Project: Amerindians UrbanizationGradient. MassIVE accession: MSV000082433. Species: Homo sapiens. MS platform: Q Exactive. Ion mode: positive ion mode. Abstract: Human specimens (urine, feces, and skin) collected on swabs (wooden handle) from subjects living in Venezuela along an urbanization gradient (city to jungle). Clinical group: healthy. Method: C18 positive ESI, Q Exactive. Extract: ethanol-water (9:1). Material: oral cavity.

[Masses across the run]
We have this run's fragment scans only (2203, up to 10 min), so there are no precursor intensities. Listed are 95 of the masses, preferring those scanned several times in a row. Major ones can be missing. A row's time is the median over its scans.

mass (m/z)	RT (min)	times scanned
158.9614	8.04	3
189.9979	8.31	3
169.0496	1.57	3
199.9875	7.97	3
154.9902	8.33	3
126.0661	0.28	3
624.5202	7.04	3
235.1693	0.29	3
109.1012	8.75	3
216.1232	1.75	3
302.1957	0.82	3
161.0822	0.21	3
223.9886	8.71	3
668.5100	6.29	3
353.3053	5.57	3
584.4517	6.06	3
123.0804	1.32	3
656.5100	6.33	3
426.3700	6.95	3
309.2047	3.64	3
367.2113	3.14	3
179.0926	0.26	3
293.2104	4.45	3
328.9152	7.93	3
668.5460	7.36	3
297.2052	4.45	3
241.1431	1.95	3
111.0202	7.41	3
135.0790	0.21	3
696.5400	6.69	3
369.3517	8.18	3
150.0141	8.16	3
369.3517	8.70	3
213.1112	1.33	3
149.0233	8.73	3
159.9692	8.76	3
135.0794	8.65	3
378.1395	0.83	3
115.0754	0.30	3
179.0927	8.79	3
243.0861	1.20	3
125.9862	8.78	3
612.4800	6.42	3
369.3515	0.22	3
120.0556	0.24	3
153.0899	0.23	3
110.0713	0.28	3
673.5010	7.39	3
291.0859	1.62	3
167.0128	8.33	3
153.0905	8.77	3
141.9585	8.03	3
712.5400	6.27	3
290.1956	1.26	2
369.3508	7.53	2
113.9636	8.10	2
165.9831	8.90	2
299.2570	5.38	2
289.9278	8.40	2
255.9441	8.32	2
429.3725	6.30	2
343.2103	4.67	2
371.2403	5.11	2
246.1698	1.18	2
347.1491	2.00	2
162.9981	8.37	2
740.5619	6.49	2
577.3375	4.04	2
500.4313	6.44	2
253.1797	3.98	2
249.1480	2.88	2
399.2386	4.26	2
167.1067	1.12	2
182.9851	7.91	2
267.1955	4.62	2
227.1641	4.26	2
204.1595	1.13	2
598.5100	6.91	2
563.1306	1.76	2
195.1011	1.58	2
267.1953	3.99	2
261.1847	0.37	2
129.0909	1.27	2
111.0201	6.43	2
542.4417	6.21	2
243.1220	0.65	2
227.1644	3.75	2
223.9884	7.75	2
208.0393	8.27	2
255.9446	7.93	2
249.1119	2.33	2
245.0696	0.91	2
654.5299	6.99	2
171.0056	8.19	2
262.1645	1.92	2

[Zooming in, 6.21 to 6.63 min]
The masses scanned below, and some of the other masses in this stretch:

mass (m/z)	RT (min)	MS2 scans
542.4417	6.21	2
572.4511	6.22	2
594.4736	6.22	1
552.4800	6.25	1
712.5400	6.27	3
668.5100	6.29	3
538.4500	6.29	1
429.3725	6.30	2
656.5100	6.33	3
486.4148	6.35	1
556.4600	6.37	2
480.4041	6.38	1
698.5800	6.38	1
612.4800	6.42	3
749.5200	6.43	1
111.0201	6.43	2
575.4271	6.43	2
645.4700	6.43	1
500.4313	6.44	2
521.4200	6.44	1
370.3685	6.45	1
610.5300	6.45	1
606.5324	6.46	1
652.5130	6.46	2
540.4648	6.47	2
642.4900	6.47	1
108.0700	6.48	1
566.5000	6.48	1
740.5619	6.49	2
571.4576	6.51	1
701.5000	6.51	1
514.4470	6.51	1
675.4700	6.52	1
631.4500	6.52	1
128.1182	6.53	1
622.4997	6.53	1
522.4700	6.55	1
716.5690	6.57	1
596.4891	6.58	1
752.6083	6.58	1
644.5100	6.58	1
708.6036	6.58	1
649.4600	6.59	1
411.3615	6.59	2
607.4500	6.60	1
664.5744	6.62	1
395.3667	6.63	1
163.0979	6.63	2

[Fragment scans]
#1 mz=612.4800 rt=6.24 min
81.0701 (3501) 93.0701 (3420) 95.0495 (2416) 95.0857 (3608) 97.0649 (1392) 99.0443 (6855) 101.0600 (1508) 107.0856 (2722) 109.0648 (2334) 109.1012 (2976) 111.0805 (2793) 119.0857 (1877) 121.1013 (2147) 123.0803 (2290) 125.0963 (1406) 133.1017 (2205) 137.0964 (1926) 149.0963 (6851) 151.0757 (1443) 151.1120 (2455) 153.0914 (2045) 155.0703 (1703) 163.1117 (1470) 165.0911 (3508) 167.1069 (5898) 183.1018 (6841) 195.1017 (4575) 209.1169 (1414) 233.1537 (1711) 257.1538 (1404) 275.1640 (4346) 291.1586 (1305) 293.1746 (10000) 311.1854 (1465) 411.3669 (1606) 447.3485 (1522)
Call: Tentative composition C35H66NO7+.

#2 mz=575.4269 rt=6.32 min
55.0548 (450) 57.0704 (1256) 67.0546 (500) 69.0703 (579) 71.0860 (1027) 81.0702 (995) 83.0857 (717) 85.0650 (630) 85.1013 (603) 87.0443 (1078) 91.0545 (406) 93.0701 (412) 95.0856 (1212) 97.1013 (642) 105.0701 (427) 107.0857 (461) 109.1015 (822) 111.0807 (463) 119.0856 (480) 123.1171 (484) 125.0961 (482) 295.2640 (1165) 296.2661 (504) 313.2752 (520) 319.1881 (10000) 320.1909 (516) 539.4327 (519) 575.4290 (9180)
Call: Likely formula C33H60O6 ([M+Na]+, ion C33H60NaO6+). This scan alone may not settle the call.

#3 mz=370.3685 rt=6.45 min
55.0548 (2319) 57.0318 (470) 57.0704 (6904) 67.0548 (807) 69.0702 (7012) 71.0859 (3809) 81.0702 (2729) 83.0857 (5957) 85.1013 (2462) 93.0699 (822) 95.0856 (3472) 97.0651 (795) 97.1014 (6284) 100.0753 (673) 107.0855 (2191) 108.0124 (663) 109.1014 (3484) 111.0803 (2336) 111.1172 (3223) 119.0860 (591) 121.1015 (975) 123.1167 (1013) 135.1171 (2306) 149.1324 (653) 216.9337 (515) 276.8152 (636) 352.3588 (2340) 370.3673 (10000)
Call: Ion formula C23H48NO2+; adduct and structure open. Class: Fatty Acyls.

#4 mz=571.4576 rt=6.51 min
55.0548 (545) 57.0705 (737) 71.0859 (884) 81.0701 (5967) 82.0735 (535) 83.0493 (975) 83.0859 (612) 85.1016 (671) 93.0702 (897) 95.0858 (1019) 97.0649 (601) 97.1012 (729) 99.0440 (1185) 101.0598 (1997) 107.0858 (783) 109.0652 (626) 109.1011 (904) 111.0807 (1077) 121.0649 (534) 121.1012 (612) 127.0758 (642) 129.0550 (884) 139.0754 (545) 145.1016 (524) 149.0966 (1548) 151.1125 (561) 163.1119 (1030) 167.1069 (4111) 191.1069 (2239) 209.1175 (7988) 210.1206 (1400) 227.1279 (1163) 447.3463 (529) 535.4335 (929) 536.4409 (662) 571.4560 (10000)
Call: Ranked ion formulas (unconfirmed): C33H63O7+ 0.65. Top candidate: [M+H]+ of C33H62O7. Small ions: 109.1011 C8H13+, 95.0858 C7H11+, 93.0702 C7H9+, 81.0701 C6H9+, 71.0859 C5H11+.

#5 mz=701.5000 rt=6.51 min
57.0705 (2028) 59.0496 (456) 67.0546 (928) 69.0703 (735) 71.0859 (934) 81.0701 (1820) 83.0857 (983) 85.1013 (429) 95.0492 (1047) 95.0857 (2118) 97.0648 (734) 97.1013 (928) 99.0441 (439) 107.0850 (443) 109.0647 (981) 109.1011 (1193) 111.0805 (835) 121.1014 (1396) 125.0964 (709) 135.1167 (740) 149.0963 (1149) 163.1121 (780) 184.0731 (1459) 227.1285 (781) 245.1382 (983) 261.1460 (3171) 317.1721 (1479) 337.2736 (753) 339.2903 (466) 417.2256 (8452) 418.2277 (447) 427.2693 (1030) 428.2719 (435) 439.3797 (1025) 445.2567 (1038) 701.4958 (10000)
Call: Small ions: 109.1011 C8H13+, 95.0857 C7H11+, 83.0857 C6H11+, 81.0701 C6H9+, 57.0705 C4H9+.

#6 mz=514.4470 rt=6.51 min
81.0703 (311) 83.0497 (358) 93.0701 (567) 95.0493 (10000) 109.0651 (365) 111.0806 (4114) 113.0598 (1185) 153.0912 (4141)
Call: Ranked ion formulas (unconfirmed): C30H60NO5+ 0.79. Small ions: 93.0701 C7H9+.

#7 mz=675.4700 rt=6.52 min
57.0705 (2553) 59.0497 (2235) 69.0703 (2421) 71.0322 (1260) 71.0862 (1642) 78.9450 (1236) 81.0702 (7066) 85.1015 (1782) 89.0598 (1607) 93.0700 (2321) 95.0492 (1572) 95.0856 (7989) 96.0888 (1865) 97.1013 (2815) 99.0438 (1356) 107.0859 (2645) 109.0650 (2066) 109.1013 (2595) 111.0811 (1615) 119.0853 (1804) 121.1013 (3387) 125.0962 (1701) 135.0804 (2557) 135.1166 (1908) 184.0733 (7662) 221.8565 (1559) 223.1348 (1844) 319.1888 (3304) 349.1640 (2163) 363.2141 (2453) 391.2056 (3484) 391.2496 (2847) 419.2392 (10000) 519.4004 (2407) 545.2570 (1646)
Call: Small ions: 109.1013 C8H13+, 107.0859 C8H11+, 97.1013 C7H13+, 95.0856 C7H11+, 81.0702 C6H9+.

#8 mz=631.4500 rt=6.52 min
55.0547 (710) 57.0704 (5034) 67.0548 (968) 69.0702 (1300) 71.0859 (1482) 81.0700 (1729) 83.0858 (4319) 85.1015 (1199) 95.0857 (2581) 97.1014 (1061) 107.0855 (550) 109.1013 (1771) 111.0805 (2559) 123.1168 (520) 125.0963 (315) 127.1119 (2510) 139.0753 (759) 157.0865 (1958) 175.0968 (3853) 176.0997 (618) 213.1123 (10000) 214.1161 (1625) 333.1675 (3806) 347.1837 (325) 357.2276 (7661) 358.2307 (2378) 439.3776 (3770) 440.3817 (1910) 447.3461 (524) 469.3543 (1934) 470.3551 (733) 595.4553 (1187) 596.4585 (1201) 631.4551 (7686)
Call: Small ions: 157.0865 C8H13O3+, 109.1013 C8H13+, 95.0857 C7H11+, 83.0858 C6H11+, 57.0704 C4H9+.

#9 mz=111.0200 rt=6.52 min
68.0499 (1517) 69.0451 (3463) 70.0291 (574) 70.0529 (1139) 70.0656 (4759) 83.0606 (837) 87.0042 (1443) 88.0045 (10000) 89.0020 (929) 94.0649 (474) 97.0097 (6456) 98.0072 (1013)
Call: No confident match or formula.

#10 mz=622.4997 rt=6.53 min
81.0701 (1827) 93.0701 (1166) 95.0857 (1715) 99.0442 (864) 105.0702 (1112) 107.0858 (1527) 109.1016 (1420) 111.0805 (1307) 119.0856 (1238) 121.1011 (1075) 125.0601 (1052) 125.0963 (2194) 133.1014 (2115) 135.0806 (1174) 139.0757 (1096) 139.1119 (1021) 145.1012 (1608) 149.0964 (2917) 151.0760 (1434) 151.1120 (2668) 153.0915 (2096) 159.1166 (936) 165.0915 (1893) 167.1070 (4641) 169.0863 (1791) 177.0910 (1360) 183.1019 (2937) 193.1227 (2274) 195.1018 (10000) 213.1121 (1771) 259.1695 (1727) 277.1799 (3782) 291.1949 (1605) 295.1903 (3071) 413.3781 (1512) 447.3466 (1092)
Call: Small ions: 145.1012 C11H13+, 109.1016 C8H13+, 107.0858 C8H11+, 95.0857 C7H11+, 81.0701 C6H9+.

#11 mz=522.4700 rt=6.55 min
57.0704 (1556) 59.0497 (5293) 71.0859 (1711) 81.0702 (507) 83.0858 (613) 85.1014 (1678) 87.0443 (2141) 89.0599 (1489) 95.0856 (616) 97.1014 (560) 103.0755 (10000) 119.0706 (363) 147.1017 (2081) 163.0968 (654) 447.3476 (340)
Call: Small ions: 87.0443 C4H7O2+, 85.1014 C6H13+, 71.0859 C5H11+, 59.0497 C3H7O+, 57.0704 C4H9+.

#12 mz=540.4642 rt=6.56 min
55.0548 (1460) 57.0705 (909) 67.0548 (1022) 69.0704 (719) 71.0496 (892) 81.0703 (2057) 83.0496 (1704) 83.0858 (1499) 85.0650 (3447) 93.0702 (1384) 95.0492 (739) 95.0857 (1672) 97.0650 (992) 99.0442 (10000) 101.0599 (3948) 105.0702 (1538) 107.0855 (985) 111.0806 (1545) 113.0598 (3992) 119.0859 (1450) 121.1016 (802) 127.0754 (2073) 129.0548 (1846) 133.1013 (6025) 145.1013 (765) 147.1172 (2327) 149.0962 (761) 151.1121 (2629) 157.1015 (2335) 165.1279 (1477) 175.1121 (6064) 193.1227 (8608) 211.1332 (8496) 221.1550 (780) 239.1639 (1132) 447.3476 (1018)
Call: Fragments: 211.1332 C12H19O3+, 193.1227 C12H17O2+, 175.1121 C12H15O+, 99.0442 C5H7O2+. Tentative composition C32H62NO5+.

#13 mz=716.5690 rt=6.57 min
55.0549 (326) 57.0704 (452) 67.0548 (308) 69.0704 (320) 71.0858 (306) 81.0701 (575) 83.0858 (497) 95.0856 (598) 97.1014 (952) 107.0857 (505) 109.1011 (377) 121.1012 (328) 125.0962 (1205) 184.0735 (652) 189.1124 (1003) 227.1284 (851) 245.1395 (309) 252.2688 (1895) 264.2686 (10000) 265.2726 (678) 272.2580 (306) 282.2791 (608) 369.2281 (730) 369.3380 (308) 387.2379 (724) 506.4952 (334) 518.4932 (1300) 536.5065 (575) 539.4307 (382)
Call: Probably HexCer 34:1;O3, C40H77NO9, as [M+H]+.

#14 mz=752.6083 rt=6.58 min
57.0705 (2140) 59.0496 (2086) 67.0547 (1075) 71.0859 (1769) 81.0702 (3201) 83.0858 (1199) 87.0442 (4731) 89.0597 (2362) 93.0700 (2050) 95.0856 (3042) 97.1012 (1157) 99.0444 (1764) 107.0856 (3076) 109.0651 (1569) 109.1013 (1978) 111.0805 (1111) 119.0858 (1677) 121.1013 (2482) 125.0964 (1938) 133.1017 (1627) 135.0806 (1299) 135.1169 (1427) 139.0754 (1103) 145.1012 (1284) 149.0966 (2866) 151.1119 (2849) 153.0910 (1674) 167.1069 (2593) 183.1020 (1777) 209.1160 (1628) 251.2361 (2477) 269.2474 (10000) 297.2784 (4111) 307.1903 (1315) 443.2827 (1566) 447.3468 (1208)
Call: Small ions: 107.0856 C8H11+, 95.0856 C7H11+, 89.0597 C4H9O2+, 87.0442 C4H7O2+, 81.0702 C6H9+.

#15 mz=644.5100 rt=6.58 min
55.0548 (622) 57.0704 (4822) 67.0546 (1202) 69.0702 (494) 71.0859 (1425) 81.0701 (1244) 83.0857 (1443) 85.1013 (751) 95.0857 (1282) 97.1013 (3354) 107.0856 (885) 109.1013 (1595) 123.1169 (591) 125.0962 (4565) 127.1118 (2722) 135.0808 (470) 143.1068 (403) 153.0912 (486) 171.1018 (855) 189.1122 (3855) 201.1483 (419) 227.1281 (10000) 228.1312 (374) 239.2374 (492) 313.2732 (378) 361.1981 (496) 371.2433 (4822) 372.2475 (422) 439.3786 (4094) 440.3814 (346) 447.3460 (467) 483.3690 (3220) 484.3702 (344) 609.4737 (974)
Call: Peaks explained: 439.3786 C27H51O4+, 371.2433 C20H35O6+, 227.1281 C12H19O4+, 189.1122 C9H17O4+, 97.1013 C7H13+, 57.0704 C4H9+. Likely formula C36H66O8 ([M+NH4]+, ion C36H70NO8+).

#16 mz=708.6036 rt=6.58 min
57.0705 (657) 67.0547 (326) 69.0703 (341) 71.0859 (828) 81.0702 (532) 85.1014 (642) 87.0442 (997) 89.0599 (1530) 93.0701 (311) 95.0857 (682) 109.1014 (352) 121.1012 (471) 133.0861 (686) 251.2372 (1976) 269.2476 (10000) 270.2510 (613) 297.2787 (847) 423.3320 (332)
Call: Ranked ion formulas (unconfirmed): C43H83NO4P+ 0.14. Small ions: 95.0857 C7H11+, 89.0599 C4H9O2+, 87.0442 C4H7O2+, 71.0859 C5H11+, 57.0705 C4H9+.

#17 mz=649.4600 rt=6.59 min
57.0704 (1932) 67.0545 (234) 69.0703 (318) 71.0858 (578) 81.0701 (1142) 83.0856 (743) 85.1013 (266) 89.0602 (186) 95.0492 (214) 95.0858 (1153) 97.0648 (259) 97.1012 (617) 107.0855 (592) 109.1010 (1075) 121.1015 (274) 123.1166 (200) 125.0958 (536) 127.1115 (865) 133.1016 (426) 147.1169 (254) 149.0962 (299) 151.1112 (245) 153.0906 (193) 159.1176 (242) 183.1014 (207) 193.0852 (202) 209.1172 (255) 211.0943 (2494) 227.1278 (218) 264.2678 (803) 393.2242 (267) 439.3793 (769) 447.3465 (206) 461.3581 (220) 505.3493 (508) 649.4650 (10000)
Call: Tentative composition C36H66NaO8+.

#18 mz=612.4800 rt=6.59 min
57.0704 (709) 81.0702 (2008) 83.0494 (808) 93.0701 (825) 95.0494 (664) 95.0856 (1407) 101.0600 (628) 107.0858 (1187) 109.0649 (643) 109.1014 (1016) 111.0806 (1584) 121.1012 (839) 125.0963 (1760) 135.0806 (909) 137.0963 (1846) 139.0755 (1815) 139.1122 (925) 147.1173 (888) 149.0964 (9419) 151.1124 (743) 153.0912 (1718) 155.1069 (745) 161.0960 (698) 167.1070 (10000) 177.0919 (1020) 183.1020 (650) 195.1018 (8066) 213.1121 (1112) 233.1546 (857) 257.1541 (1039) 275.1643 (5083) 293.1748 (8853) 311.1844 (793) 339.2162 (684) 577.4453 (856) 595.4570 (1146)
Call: Ranked ion formulas (unconfirmed): C35H66NO7+ 0.40. Small ions: 139.1122 C9H15O+, 109.1014 C8H13+, 107.0858 C8H11+, 95.0856 C7H11+, 81.0702 C6H9+.

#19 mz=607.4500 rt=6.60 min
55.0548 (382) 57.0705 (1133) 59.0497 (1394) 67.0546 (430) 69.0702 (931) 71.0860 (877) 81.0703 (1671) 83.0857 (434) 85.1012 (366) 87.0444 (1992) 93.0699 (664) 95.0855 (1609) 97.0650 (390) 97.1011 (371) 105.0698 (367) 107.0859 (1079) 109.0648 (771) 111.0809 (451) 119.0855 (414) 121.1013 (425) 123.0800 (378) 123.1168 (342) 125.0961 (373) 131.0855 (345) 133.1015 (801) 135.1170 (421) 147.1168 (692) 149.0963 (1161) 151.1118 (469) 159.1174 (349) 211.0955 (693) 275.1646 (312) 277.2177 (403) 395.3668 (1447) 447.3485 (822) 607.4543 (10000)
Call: Tentative composition C34H64NaO7+.

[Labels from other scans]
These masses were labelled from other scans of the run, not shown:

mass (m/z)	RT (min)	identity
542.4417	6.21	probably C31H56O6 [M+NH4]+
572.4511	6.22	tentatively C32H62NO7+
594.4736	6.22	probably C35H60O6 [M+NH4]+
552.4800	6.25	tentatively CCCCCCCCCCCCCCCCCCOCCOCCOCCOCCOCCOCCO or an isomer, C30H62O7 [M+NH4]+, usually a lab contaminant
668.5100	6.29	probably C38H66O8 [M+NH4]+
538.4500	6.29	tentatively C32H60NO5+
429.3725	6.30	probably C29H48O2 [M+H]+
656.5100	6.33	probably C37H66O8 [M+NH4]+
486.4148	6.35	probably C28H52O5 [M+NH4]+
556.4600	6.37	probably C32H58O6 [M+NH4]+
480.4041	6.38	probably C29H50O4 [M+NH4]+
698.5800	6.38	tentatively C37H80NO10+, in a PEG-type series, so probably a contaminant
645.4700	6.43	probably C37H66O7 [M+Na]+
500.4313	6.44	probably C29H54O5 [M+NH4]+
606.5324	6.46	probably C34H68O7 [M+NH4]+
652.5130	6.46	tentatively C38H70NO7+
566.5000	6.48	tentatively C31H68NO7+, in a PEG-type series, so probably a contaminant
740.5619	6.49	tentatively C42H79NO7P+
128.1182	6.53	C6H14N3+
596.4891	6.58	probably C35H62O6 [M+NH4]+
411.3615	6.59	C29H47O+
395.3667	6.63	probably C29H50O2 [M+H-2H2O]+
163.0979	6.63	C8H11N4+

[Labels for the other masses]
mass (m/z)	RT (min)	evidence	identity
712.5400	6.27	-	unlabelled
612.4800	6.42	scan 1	tentatively C35H66NO7+
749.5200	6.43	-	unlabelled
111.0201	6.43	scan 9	unlabelled
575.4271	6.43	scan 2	probably C33H60O6 [M+Na]+
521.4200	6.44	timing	probably [M+H-H2O]+ of the molecule that gives 556.4600 (C32H58O6)
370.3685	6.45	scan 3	C23H48NO2+
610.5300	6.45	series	probably a PEG-type polymer or detergent, one of a series with steps of C2H4O
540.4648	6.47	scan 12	tentatively C32H62NO5+
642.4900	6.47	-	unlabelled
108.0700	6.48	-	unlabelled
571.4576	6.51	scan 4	unlabelled
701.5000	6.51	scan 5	unlabelled
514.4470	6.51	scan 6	unlabelled
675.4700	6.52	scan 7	unlabelled
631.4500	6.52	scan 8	unlabelled
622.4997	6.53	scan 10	unlabelled
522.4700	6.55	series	probably a PEG-type polymer or detergent, one of a series with steps of C2H4O
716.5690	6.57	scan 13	likely HexCer 34:1;O3, C40H77NO9 [M+H]+
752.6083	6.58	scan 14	unlabelled
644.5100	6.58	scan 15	probably C36H66O8 [M+NH4]+
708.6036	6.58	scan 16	unlabelled
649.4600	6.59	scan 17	tentatively C36H66NaO8+
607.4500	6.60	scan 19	tentatively C34H64NaO7+
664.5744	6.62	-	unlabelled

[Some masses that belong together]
- At 6.37 min, 2 masses probably come from one molecule, C32H58O6: 556.4600 [M+NH4]+ and 521.4200 [M+H-H2O]+.